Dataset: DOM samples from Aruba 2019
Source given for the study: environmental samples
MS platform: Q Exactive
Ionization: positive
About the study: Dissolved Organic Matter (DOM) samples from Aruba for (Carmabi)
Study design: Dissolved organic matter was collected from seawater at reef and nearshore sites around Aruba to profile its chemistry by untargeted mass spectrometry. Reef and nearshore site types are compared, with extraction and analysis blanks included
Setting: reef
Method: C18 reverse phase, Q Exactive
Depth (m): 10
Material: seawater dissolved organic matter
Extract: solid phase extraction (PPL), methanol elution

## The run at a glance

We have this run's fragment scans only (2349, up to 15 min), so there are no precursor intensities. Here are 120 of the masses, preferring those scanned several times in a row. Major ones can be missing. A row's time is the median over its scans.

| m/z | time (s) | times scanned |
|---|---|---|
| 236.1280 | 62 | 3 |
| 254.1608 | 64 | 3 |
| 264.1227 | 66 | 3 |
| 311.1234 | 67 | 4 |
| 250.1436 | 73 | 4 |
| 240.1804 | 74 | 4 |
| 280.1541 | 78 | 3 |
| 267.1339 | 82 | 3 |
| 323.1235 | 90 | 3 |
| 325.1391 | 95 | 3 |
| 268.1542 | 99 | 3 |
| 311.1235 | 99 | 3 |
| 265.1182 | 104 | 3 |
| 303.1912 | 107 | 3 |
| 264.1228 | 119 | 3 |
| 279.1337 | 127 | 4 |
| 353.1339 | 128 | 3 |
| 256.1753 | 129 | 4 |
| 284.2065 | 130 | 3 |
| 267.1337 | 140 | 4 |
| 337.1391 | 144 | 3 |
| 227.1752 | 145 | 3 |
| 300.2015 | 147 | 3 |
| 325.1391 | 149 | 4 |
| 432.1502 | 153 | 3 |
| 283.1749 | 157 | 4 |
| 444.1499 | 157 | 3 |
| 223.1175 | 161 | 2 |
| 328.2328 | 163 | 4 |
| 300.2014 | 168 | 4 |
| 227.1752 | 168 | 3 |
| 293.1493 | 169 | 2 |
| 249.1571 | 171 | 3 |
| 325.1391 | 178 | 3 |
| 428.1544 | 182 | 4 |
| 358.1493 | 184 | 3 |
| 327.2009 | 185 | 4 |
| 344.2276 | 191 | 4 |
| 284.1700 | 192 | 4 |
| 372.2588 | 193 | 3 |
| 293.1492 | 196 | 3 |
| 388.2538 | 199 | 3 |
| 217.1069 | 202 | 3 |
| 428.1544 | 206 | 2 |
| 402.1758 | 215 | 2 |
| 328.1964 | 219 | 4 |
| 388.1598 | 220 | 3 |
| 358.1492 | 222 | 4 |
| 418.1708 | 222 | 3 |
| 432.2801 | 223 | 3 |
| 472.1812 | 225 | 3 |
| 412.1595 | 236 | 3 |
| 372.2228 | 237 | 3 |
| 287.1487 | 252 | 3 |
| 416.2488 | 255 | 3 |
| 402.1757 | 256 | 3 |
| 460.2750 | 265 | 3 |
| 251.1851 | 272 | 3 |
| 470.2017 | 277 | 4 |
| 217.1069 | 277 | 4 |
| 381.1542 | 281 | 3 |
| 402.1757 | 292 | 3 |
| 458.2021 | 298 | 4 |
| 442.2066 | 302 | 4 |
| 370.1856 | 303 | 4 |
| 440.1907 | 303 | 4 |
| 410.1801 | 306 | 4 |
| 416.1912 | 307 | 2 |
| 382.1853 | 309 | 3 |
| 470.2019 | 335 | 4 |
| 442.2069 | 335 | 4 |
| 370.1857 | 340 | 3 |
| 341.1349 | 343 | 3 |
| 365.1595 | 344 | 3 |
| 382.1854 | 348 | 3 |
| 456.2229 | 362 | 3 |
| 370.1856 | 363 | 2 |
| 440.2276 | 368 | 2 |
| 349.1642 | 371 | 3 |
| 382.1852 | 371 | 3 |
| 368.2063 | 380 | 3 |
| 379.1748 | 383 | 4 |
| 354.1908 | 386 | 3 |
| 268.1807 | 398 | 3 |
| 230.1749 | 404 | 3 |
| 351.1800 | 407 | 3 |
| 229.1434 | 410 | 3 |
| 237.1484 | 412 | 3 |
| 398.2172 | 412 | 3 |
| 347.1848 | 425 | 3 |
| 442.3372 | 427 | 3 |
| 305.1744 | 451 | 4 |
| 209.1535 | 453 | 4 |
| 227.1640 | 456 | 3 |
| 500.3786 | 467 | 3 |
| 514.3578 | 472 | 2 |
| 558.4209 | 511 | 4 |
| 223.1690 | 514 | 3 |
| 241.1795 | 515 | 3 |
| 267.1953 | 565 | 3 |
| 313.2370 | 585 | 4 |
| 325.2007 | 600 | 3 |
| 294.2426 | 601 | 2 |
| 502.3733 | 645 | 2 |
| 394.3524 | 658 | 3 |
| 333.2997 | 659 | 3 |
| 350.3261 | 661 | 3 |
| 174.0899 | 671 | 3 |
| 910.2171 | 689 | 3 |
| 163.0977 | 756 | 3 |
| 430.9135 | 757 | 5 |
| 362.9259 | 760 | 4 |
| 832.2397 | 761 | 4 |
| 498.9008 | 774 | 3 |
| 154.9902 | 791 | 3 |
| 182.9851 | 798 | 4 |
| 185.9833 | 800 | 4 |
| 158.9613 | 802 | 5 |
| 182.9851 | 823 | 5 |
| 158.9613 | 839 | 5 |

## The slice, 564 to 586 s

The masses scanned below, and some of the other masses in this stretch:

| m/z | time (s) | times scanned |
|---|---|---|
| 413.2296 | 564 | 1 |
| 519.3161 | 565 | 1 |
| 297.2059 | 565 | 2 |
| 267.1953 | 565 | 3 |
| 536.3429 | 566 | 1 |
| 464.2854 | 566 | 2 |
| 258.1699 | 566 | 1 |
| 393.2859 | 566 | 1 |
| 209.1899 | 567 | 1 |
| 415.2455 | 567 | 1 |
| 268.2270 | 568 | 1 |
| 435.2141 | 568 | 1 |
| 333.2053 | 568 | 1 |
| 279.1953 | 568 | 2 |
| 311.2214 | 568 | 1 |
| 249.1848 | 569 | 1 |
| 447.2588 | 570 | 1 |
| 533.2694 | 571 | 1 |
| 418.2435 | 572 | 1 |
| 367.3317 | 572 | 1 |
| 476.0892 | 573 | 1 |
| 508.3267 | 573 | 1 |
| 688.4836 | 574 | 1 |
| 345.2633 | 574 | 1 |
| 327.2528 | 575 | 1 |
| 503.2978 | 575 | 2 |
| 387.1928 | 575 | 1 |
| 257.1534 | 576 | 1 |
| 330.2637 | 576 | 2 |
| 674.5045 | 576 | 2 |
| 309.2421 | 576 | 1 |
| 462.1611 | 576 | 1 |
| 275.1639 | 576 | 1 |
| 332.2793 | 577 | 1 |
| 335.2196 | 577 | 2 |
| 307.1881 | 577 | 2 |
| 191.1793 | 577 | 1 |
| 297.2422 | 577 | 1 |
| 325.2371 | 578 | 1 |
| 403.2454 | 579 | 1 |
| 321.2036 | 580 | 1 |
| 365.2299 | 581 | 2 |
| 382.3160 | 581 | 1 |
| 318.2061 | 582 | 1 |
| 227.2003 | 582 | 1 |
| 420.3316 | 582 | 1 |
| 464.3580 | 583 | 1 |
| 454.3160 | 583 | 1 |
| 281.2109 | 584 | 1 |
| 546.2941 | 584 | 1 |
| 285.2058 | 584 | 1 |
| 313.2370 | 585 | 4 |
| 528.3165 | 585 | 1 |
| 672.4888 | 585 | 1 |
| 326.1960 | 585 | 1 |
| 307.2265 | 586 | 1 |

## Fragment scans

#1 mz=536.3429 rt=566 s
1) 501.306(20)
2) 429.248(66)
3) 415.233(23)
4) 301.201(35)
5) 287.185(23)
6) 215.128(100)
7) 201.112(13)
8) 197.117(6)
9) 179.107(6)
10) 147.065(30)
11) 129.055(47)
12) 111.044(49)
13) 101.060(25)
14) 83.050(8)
Likely formula C26H46O10 ([M+NH4]+, ion C26H50NO10+). Estimated probability 0.96.
Annotated peaks:
83.050 = C5H7O+
101.060 = C5H9O2+
111.044 = C6H7O2+
129.055 = C6H9O3+
147.065 = C6H11O4+
179.107 = C11H15O2+
197.117 = C11H17O3+
201.112 = C10H17O4+
215.128 = C11H19O4+
287.185 = C15H27O5+
301.201 = C16H29O5+
501.306 = C26H45O9+ (loss of H2O + NH3)

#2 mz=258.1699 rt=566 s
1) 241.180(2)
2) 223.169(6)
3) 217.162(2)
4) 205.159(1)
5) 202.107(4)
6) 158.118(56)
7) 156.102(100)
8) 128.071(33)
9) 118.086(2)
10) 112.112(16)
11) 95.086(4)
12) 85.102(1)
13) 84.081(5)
Tentatively 1-O-tert-butyl 3-O-ethyl piperidine-1,3-dicarboxylate, CCOC(=O)C1CCCN(C(=O)OC(C)(C)C)C1 or a related isomer (C13H23NO4, [M+H]+). Estimated probability 0.51.
Possible structures for C13H23NO4 [M+H]+ (probability):
0.36 1-O-tert-butyl 3-O-ethyl piperidine-1,3-dicarboxylate, CCOC(=O)C1CCCN(C(=O)OC(C)(C)C)C1
0.04 1-O-tert-butyl 2-O-ethyl piperidine-1,2-dicarboxylate, CCOC(=O)C1CCCCN1C(=O)OC(C)(C)C
0.60 other
Annotated peaks:
84.081 = C5H10N+
95.086 = C7H11+
112.112 = C7H14N+
128.071 = C6H10NO2+
156.102 = C8H14NO2+
158.118 = C8H16NO2+

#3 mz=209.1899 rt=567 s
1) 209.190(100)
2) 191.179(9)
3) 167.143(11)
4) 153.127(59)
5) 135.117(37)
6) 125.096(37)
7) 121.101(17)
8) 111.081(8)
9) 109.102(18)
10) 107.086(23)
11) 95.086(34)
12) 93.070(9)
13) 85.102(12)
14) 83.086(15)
Composition C14H25O+; not identified further. Estimated probability 1.00.
Annotated peaks:
83.086 = C6H11+
85.102 = C6H13+
93.070 = C7H9+
95.086 = C7H11+
107.086 = C8H11+
109.102 = C8H13+
111.081 = C7H11O+ (loss of C7H14)
121.101 = C9H13+ (loss of C5H12O)
125.096 = C8H13O+ (loss of C6H12)
135.117 = C10H15+ (loss of C4H10O)
153.127 = C10H17O+ (loss of C4H8)
167.143 = C11H19O+ (loss of C3H6)
191.179 = C14H23+ (loss of H2O)
209.190 = C14H25O+ precursor

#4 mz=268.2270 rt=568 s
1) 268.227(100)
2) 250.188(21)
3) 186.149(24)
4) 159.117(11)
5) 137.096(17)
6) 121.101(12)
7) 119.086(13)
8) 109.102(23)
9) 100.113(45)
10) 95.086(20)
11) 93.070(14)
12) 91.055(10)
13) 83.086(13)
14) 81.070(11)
Composition C16H30NO2+; not identified further. Estimated probability 0.99.
Annotated peaks:
81.070 = C6H9+
83.086 = C6H11+
91.055 = C7H7+
93.070 = C7H9+
95.086 = C7H11+
100.113 = C6H14N+
109.102 = C8H13+
119.086 = C9H11+
121.101 = C9H13+
137.096 = C9H13O+
186.149 = C10H20NO2+ (loss of C6H10)
268.227 = C16H30NO2+ precursor

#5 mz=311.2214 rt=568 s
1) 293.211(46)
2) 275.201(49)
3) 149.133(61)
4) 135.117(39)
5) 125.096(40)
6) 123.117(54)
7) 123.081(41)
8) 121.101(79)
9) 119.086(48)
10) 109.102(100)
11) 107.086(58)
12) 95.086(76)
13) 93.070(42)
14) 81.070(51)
Composition C18H31O4+; not identified further. Estimated probability 1.00.
Annotated peaks:
81.070 = C6H9+
93.070 = C7H9+
95.086 = C7H11+
107.086 = C8H11+
109.102 = C8H13+
119.086 = C9H11+
121.101 = C9H13+
123.081 = C8H11O+
123.117 = C9H15+
125.096 = C8H13O+
135.117 = C10H15+
149.133 = C11H17+
275.201 = C18H27O2+ (loss of 2 H2O)
293.211 = C18H29O3+ (loss of H2O)

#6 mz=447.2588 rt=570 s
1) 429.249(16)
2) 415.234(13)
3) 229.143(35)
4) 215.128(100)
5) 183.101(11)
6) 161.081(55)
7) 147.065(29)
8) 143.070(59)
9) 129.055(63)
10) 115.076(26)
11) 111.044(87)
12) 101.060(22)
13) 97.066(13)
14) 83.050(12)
Likely formula C22H38O9 ([M+H]+, ion C22H39O9+). Estimated probability 0.73.
Annotated peaks:
83.050 = C5H7O+
97.066 = C6H9O+
101.060 = C5H9O2+
111.044 = C6H7O2+
115.076 = C6H11O2+
129.055 = C6H9O3+
143.070 = C7H11O3+
147.065 = C6H11O4+
161.081 = C7H13O4+
183.101 = C10H15O3+
215.128 = C11H19O4+
229.143 = C12H21O4+
415.234 = C21H35O8+ (loss of CH4O)
429.249 = C22H37O8+ (loss of H2O)

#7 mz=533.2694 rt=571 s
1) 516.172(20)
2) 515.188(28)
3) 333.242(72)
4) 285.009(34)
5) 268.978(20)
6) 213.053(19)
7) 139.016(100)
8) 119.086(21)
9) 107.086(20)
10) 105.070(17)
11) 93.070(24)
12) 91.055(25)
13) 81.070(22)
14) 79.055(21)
Low-mass fragments fit 119.086 C9H11+, 107.086 C8H11+, 105.070 C8H9+, 93.070 C7H9+, 91.055 C7H7+, 81.070 C6H9+. Often a marker: 91.055 (benzyl or tropylium); isomers are possible.

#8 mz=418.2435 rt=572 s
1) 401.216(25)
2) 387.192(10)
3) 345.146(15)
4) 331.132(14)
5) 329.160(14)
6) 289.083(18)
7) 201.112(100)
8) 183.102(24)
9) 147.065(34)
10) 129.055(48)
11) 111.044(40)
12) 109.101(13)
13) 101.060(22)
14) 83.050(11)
Composition C20H36NO8+; not identified further. Estimated probability 1.00.
Annotated peaks:
83.050 = C5H7O+
101.060 = C5H9O2+
109.101 = C8H13+
111.044 = C6H7O2+
129.055 = C6H9O3+
147.065 = C6H11O4+
183.102 = C10H15O3+
201.112 = C10H17O4+
329.160 = C16H25O7+ (loss of C4H11NO)

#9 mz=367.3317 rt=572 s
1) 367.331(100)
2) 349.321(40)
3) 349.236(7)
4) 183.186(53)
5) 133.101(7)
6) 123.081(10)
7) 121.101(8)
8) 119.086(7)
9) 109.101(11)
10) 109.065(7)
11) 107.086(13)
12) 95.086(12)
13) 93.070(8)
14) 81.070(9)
Ion formula probably C22H43N2O2+. Estimated probability 0.58.
Annotated peaks:
81.070 = C6H9+
93.070 = C7H9+
95.086 = C7H11+
107.086 = C8H11+
109.065 = C7H9O+
109.101 = C8H13+
119.086 = C9H11+
121.101 = C9H13+
123.081 = C8H11O+
133.101 = C10H13+
183.186 = C11H23N2+
349.321 = C22H41N2O+ (loss of H2O)
367.331 = C22H43N2O2+ precursor

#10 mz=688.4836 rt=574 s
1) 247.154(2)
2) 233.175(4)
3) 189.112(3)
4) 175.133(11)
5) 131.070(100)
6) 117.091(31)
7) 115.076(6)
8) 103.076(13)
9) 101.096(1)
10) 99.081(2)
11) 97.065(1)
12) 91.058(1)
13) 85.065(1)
Likely formula C33H66O13 ([M+NH4]+, ion C33H70NO13+). Estimated probability 0.98.
Possible structures for C33H66O13 [M+NH4]+ (probability):
0.12 CC(O)COC(C)COC(C)COC(C)COC(C)COC(C)COC(C)COC(C)COC(C)COC(C)COC(C)C(=O)O (in silico)
0.06 CC(O)COC(C)COC(C)COC(C)COC(C)COC(C)COC(C)COC(C)COC(C)COC(C)COCCC(=O)O
0.82 other
Annotated peaks:
103.076 = C5H11O2+
115.076 = C6H11O2+
117.091 = C6H13O2+
131.070 = C6H11O3+
175.133 = C9H19O3+
233.175 = C12H25O4+

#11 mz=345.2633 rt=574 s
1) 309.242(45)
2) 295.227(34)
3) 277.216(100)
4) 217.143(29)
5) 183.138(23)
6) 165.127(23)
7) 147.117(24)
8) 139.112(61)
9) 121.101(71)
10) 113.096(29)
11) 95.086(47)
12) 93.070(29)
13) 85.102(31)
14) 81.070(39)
A weak lead: FA 18:1;O3 methyl ester, C19H36O5, [M+H]+. Estimated probability 0.53.
Annotated peaks:
81.070 = C6H9+
85.102 = C6H13+
93.070 = C7H9+
95.086 = C7H11+
113.096 = C7H13O+
121.101 = C9H13+
139.112 = C9H15O+
147.117 = C11H15+
165.127 = C11H17O+
183.138 = C11H19O2+
217.143 = C11H21O4+
277.216 = C18H29O2+
295.227 = C18H31O3+
309.242 = C19H33O3+ (loss of 2 H2O)

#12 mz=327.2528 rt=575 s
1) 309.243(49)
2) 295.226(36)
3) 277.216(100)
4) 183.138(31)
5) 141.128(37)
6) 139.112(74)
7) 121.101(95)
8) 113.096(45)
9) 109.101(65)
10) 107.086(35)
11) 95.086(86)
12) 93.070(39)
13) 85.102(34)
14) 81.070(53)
Elutes with scan 11, and together they fit one molecule, C19H36O5, as [M+H]+ there and [M+H-H2O]+ here. The ion is then C19H35O4+.
Annotated peaks:
81.070 = C6H9+
85.102 = C6H13+
93.070 = C7H9+
95.086 = C7H11+
107.086 = C8H11+
109.101 = C8H13+
113.096 = C7H13O+
121.101 = C9H13+
139.112 = C9H15O+
141.128 = C9H17O+
183.138 = C11H19O2+
277.216 = C18H29O2+
309.243 = C19H33O3+ (loss of H2O)

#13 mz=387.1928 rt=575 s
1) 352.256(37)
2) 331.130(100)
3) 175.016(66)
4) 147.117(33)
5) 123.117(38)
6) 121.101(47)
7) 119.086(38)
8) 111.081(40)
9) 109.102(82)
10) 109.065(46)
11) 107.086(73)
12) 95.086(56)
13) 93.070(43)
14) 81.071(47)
Ion formula probably C21H32KO4+. A better scan would help confirm this. Estimated probability 0.85.
Annotated peaks:
81.071 = C6H9+
93.070 = C7H9+
95.086 = C7H11+
107.086 = C8H11+
109.065 = C7H9O+
109.102 = C8H13+
111.081 = C7H11O+
119.086 = C9H11+
121.101 = C9H13+
123.117 = C9H15+
147.117 = C11H15+
175.016 = C8H8KO2+
331.130 = C17H24KO4+ (loss of C4H8)

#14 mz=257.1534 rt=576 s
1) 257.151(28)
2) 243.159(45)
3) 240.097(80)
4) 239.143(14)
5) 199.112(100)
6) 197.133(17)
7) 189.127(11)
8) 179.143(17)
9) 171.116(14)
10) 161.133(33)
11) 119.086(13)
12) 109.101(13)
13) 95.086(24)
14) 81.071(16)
Composition C17H21O2+; not identified further. Estimated probability 0.99.
Annotated peaks:
81.071 = C6H9+
95.086 = C7H11+
109.101 = C8H13+
119.086 = C9H11+
161.133 = C12H17+ (loss of C5H4O2)
171.116 = C13H15+ (loss of C4H6O2)
189.127 = C13H17O+ (loss of C4H4O)
197.133 = C15H17+ (loss of C2H4O2)
199.112 = C14H15O+ (loss of C3H6O)
239.143 = C17H19O+ (loss of H2O)

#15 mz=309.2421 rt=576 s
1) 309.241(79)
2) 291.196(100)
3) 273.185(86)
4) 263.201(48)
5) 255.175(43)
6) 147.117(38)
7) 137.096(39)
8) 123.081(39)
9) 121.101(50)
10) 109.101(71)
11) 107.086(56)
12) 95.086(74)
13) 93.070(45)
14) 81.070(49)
Comes out with scan 11, and together they fit one molecule, C19H36O5, as [M+H]+ there and [M+H-2H2O]+ here. Going by this scan only: Neutral losses: C2H6O to 263.201. Low-mass fragments fit 147.117 C11H15+, 137.096 C9H13O+, 123.081 C8H11O+, 121.101 C9H13+, 109.101 C8H13+, 107.086 C8H11+, 95.086 C7H11+, 93.070 C7H9+, 81.070 C6H9+.

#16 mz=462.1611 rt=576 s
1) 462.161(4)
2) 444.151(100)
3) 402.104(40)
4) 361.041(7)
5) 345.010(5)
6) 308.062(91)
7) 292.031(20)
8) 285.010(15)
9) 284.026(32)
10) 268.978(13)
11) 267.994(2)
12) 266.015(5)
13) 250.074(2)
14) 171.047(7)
Neutral losses: H2O to 444.151. Formula candidates: C19H28NO12+, score 0.86. Under C19H28NO12+: assigned product ions: 444.151 C19H26NO11+, 402.104 C16H20NO11+, 361.041 C13H13O12+, 308.062 C10H14NO10+, 292.031 C9H10NO10+, 285.010 C7H9O12+, 284.026 C7H10NO11+, 266.015 C7H8NO10+.

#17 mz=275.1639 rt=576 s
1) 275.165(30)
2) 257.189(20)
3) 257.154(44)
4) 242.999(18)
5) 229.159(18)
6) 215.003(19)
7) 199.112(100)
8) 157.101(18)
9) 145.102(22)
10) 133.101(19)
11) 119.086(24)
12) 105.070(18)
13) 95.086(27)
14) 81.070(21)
Likely formula C17H22O3 ([M+H]+, ion C17H23O3+). Estimated probability 0.85.
Possible structures for C17H22O3 [M+H]+ (probability):
0.39 Podocarpic acid, CC1(C(=O)O)CCCC2(C)c3cc(O)ccc3CCC12
0.61 other
Annotated peaks:
81.070 = C6H9+
95.086 = C7H11+
105.070 = C8H9+
119.086 = C9H11+
133.101 = C10H13+
145.102 = C11H13+
157.101 = C12H13+
199.112 = C14H15O+ (loss of C3H8O2)
229.159 = C16H21O+ (loss of CH2O2)
257.154 = C17H21O2+ (loss of H2O)
275.165 = C17H23O3+ precursor

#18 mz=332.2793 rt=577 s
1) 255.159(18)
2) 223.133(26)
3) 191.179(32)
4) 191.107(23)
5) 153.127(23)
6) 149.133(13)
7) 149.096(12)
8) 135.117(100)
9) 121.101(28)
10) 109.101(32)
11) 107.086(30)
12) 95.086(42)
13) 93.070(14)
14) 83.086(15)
Likely formula C18H34O4 ([M+NH4]+, ion C18H38NO4+). Estimated probability 0.86.
Possible structures for C18H34O4 [M+NH4]+ (probability):
0.29 CC(C)CC(C)(C#CC(C)(CC(C)C)OCCO)OCCO
0.71 other
Annotated peaks:
83.086 = C6H11+
93.070 = C7H9+
95.086 = C7H11+
107.086 = C8H11+
109.101 = C8H13+
121.101 = C9H13+
135.117 = C10H15+
149.096 = C10H13O+
149.133 = C11H17+
153.127 = C10H17O+

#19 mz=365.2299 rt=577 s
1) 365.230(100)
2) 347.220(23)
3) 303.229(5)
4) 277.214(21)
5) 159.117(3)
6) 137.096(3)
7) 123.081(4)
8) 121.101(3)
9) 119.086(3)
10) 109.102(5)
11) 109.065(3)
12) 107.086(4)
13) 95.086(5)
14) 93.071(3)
Ion formula probably C19H34NaO5+. Estimated probability 0.54.
Possible structures for C19H34O5 [M+Na]+ (probability):
0.18 CCC1OC(=O)CC(O)C(C)C(O)C(C)CCC(=O)C(C)CC1C
0.08 CC1CCCC(O)CCCOC(=O)CC(O)C(C)(C)C(=O)C(C)C1
0.03 CC1CCCOC(=O)CC(O)C(C)C(=O)C(C)C(O)C(C)CCC1
0.71 other
Annotated peaks:
93.071 = C7H9+
95.086 = C7H11+
107.086 = C8H11+
109.065 = C7H9O+
109.102 = C8H13+
119.086 = C9H11+
121.101 = C9H13+
123.081 = C8H11O+
137.096 = C9H13O+
159.117 = C12H15+
277.214 = C16H30NaO2+ (loss of C3H4O3)
303.229 = C18H32NaO2+ (loss of CH2O3)
347.220 = C19H32NaO4+ (loss of H2O)
365.230 = C19H34NaO5+ precursor

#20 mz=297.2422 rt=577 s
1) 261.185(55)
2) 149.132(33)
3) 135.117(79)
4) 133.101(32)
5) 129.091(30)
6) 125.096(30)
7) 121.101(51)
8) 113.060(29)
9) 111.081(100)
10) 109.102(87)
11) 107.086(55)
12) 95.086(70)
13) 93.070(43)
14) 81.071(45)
Composition C18H33O3+; not identified further. Estimated probability 1.00.
Annotated peaks:
81.071 = C6H9+
93.070 = C7H9+
95.086 = C7H11+
107.086 = C8H11+
109.102 = C8H13+
111.081 = C7H11O+
113.060 = C6H9O2+
121.101 = C9H13+
125.096 = C8H13O+
129.091 = C7H13O2+
133.101 = C10H13+
135.117 = C10H15+
149.132 = C11H17+

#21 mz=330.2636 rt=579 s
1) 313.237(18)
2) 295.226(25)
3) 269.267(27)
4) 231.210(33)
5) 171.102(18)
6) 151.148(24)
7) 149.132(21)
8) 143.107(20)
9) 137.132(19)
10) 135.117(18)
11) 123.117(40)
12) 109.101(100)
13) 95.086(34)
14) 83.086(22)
Likely formula C18H32O4 ([M+NH4]+, ion C18H36NO4+). Estimated probability 0.98.
Annotated peaks:
83.086 = C6H11+
95.086 = C7H11+
109.101 = C8H13+
123.117 = C9H15+
135.117 = C10H15+
137.132 = C10H17+
143.107 = C8H15O2+
149.132 = C11H17+
151.148 = C11H19+
171.102 = C9H15O3+
231.210 = C17H27+
295.226 = C18H31O3+ (loss of H2O + NH3)
313.237 = C18H33O4+ (loss of NH3)

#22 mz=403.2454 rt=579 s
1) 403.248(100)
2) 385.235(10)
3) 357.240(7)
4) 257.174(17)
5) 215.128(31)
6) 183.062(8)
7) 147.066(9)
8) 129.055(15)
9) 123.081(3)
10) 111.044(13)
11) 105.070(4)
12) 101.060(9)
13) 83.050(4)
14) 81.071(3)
Likely formula C22H36O5 ([M+Na]+, ion C22H36NaO5+). Estimated probability 0.95.
Annotated peaks:
81.071 = C6H9+
83.050 = C5H7O+
101.060 = C5H9O2+
105.070 = C8H9+
111.044 = C6H7O2+
123.081 = C8H11O+
129.055 = C6H9O3+
147.066 = C6H11O4+
183.062 = C7H12NaO4+
215.128 = C11H19O4+
257.174 = C14H25O4+
357.240 = C21H34NaO3+ (loss of CH2O2)
385.235 = C22H34NaO4+ (loss of H2O)
403.248 = C22H36NaO5+ precursor

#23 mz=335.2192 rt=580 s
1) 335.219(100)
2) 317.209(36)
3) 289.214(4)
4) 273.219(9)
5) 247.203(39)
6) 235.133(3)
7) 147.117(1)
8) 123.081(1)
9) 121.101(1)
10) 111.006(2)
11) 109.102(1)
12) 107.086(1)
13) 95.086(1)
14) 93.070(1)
Comes out with scan 21, and together they fit one molecule, C18H32O4, as [M+NH4]+ there and [M+Na]+ here. The ion is then C18H32NaO4+.
Annotated peaks:
111.006 = C3H4NaO3+
247.203 = C15H28NaO+ (loss of C3H4O3)
273.219 = C17H30NaO+ (loss of CH2O3)
289.214 = C17H30NaO2+ (loss of CH2O2)
317.209 = C18H30NaO3+ (loss of H2O)
335.219 = C18H32NaO4+ precursor

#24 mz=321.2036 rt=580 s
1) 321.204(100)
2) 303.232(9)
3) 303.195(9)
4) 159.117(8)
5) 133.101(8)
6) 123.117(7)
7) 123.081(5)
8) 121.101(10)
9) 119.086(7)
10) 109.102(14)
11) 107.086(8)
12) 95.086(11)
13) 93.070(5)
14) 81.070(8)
Ion formula probably C17H30NaO4+. Estimated probability 0.59.
Annotated peaks:
81.070 = C6H9+
93.070 = C7H9+
95.086 = C7H11+
107.086 = C8H11+
109.102 = C8H13+
119.086 = C9H11+
121.101 = C9H13+
123.081 = C8H11O+
123.117 = C9H15+
133.101 = C10H13+
159.117 = C12H15+
321.204 = C17H30NaO4+ precursor

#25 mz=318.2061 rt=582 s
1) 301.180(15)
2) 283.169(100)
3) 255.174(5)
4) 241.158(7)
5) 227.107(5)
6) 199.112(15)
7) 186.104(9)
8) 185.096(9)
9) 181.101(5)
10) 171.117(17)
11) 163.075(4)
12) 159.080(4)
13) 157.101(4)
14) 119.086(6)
Composition C19H28NO3+; not identified further. Estimated probability 1.00.
Annotated peaks:
119.086 = C9H11+
157.101 = C12H13+
163.075 = C10H11O2+
171.117 = C13H15+
185.096 = C13H13O+
199.112 = C14H15O+
241.158 = C17H21O+ (loss of C2H7NO2)
255.174 = C18H23O+ (loss of CH5NO2)
283.169 = C19H23O2+ (loss of H2O + NH3)
301.180 = C19H25O3+ (loss of NH3)

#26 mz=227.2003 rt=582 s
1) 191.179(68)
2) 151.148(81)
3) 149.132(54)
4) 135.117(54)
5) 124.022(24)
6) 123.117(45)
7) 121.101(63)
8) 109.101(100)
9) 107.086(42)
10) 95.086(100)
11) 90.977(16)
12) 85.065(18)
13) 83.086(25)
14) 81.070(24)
Composition C14H27O2+; not identified further. Estimated probability 1.00.
Annotated peaks:
81.070 = C6H9+
83.086 = C6H11+
85.065 = C5H9O+
95.086 = C7H11+
107.086 = C8H11+
109.101 = C8H13+
121.101 = C9H13+
123.117 = C9H15+
149.132 = C11H17+
151.148 = C11H19+ (loss of C3H8O2)
191.179 = C14H23+ (loss of 2 H2O)

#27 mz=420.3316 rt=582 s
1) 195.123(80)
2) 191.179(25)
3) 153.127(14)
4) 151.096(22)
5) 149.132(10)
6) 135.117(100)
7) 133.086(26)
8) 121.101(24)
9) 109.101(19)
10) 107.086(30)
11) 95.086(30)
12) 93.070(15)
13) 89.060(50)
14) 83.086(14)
Likely formula C22H42O6 ([M+NH4]+, ion C22H46NO6+). Estimated probability 0.91.
Annotated peaks:
83.086 = C6H11+
93.070 = C7H9+
95.086 = C7H11+
107.086 = C8H11+
109.101 = C8H13+
121.101 = C9H13+
135.117 = C10H15+
149.132 = C11H17+
151.096 = C6H15O4+
153.127 = C10H17O+
191.179 = C14H23+
195.123 = C8H19O5+

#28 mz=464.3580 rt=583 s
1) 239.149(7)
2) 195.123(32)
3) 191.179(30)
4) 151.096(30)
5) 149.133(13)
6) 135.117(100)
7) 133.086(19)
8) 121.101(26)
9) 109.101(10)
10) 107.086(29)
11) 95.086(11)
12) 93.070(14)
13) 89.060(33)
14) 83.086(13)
Likely formula C24H46O7 ([M+NH4]+, ion C24H50NO7+). Estimated probability 0.86.
Annotated peaks:
83.086 = C6H11+
93.070 = C7H9+
95.086 = C7H11+
107.086 = C8H11+
109.101 = C8H13+
121.101 = C9H13+
135.117 = C10H15+
149.133 = C11H17+
151.096 = C6H15O4+
191.179 = C14H23+
195.123 = C8H19O5+
239.149 = C10H23O6+

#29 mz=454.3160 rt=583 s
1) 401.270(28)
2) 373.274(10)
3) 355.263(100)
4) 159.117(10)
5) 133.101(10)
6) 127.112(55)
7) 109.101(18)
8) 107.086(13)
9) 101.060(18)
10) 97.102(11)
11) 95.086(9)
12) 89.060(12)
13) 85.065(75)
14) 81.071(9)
Likely formula C25H40O6 ([M+NH4]+, ion C25H44NO6+). Estimated probability 0.98.
Annotated peaks:
81.071 = C6H9+
85.065 = C5H9O+
95.086 = C7H11+
97.102 = C7H13+
101.060 = C5H9O2+
107.086 = C8H11+
109.101 = C8H13+
127.112 = C8H15O+
133.101 = C10H13+
159.117 = C12H15+
355.263 = C24H35O2+
373.274 = C24H37O3+
401.270 = C25H37O4+ (loss of 2 H2O + NH3)

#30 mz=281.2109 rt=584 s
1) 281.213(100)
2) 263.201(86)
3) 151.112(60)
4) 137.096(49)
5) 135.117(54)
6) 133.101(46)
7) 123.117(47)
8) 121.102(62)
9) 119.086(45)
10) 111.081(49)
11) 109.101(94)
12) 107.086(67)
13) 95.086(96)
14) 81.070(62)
Composition C17H29O3+; not identified further. Estimated probability 1.00.
Annotated peaks:
81.070 = C6H9+
95.086 = C7H11+
107.086 = C8H11+
109.101 = C8H13+
111.081 = C7H11O+
119.086 = C9H11+
121.102 = C9H13+
123.117 = C9H15+
133.101 = C10H13+
135.117 = C10H15+
137.096 = C9H13O+
151.112 = C10H15O+
263.201 = C17H27O2+ (loss of H2O)
281.213 = C17H29O3+ precursor

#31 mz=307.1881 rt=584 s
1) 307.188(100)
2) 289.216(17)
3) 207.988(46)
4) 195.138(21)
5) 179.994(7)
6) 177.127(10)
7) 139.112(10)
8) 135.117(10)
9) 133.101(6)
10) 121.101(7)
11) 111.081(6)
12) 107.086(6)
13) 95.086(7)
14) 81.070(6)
Likely formula C16H28O4 ([M+Na]+, ion C16H28NaO4+). Estimated probability 0.78.
Annotated peaks:
81.070 = C6H9+
95.086 = C7H11+
107.086 = C8H11+
111.081 = C7H11O+
121.101 = C9H13+
133.101 = C10H13+
135.117 = C10H15+
139.112 = C9H15O+
177.127 = C12H17O+
195.138 = C12H19O2+
307.188 = C16H28NaO4+ precursor

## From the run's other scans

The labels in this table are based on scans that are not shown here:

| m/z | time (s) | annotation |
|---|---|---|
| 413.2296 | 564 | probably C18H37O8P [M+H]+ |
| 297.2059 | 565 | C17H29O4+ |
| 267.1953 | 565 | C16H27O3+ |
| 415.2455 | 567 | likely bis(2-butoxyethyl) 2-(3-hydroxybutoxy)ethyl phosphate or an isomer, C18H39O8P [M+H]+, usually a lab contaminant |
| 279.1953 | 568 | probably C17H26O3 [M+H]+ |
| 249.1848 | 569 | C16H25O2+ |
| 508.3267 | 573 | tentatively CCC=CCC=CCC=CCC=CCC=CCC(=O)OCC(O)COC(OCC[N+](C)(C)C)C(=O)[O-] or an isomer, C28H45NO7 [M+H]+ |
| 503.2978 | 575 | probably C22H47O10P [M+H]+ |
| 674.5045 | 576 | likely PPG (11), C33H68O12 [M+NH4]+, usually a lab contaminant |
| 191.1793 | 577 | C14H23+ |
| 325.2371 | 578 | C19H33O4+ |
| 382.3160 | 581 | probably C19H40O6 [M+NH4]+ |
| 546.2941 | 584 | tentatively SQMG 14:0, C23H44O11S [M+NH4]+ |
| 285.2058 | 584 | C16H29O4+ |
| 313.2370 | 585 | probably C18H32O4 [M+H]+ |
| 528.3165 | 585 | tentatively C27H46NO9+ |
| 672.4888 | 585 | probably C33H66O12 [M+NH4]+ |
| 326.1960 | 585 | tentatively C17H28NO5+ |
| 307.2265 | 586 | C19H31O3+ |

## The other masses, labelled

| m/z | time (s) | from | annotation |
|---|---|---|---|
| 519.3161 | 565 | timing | probably [M+H]+ of the molecule that gives 536.3429 (C26H46O10) |
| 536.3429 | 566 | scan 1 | probably C26H46O10 [M+NH4]+ |
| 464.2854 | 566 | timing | probably [M+NH4]+ of the molecule that gives 447.2588 (C22H38O9) |
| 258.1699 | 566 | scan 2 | tentatively 1-O-tert-butyl 3-O-ethyl piperidine-1,3-dicarboxylate or an isomer, C13H23NO4 [M+H]+ |
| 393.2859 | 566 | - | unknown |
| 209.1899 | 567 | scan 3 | C14H25O+ |
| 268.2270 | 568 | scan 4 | C16H30NO2+ |
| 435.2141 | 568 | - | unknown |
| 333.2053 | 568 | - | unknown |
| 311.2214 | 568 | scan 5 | C18H31O4+ |
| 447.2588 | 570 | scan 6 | probably C22H38O9 [M+H]+ |
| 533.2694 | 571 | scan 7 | unknown |
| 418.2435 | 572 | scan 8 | C20H36NO8+ |
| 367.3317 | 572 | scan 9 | tentatively C22H43N2O2+ |
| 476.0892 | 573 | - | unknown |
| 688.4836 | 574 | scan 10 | probably C33H66O13 [M+NH4]+ |
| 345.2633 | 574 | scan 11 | tentatively FA 18:1;O3 methyl ester, C19H36O5 [M+H]+ |
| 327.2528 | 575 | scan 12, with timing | probably [M+H-H2O]+ of the molecule that gives 345.2633 (tentatively FA 18:1;O3 methyl ester) |
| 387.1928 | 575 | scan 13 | tentatively C21H32KO4+ |
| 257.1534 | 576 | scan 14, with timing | probably [M+H-H2O]+ of the molecule that gives 275.1639 (C17H22O3) |
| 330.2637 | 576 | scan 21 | probably C18H32O4 [M+NH4]+ |
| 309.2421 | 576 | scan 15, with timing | probably [M+H-2H2O]+ of the molecule that gives 345.2633 (tentatively FA 18:1;O3 methyl ester) |
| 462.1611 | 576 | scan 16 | unknown |
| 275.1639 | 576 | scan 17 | probably C17H22O3 [M+H]+ |
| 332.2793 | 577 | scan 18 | probably C18H34O4 [M+NH4]+ |
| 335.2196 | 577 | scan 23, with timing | probably [M+Na]+ of the molecule that gives 330.2637 (C18H32O4) |
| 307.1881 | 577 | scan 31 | probably C16H28O4 [M+Na]+ |
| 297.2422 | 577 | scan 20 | C18H33O3+ |
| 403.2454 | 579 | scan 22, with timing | probably C22H36O5 [M+Na]+, though it may just be [M+K]+ of the molecule that gives 382.3160 (C19H40O6) |
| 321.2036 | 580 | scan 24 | tentatively C17H30NaO4+ |
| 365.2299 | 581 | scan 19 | tentatively C19H34NaO5+ |
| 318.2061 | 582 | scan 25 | C19H28NO3+ |
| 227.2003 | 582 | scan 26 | C14H27O2+ |
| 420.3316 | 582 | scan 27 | probably C22H42O6 [M+NH4]+ |
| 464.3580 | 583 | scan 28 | probably C24H46O7 [M+NH4]+ |
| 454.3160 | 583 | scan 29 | probably C25H40O6 [M+NH4]+ |
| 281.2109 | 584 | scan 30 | C17H29O3+ |

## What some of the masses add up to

- At 566 s, 2 masses probably come from one molecule, C26H46O10: 536.3429 [M+NH4]+ and 519.3161 [M+H]+.
- At 570 s, 2 masses probably come from one molecule, C22H38O9: 447.2588 [M+H]+ and 464.2854 [M+NH4]+.
- At 574 s, 3 masses probably come from one molecule, tentatively FA 18:1;O3 methyl ester (C19H36O5): 345.2633 [M+H]+, 327.2528 [M+H-H2O]+ and 309.2421 [M+H-2H2O]+.
- At 576 s, 2 masses probably come from one molecule, C18H32O4: 330.2637 [M+NH4]+ and 335.2196 [M+Na]+.
- At 576 s, 2 masses probably come from one molecule, C17H22O3: 275.1639 [M+H]+ and 257.1534 [M+H-H2O]+.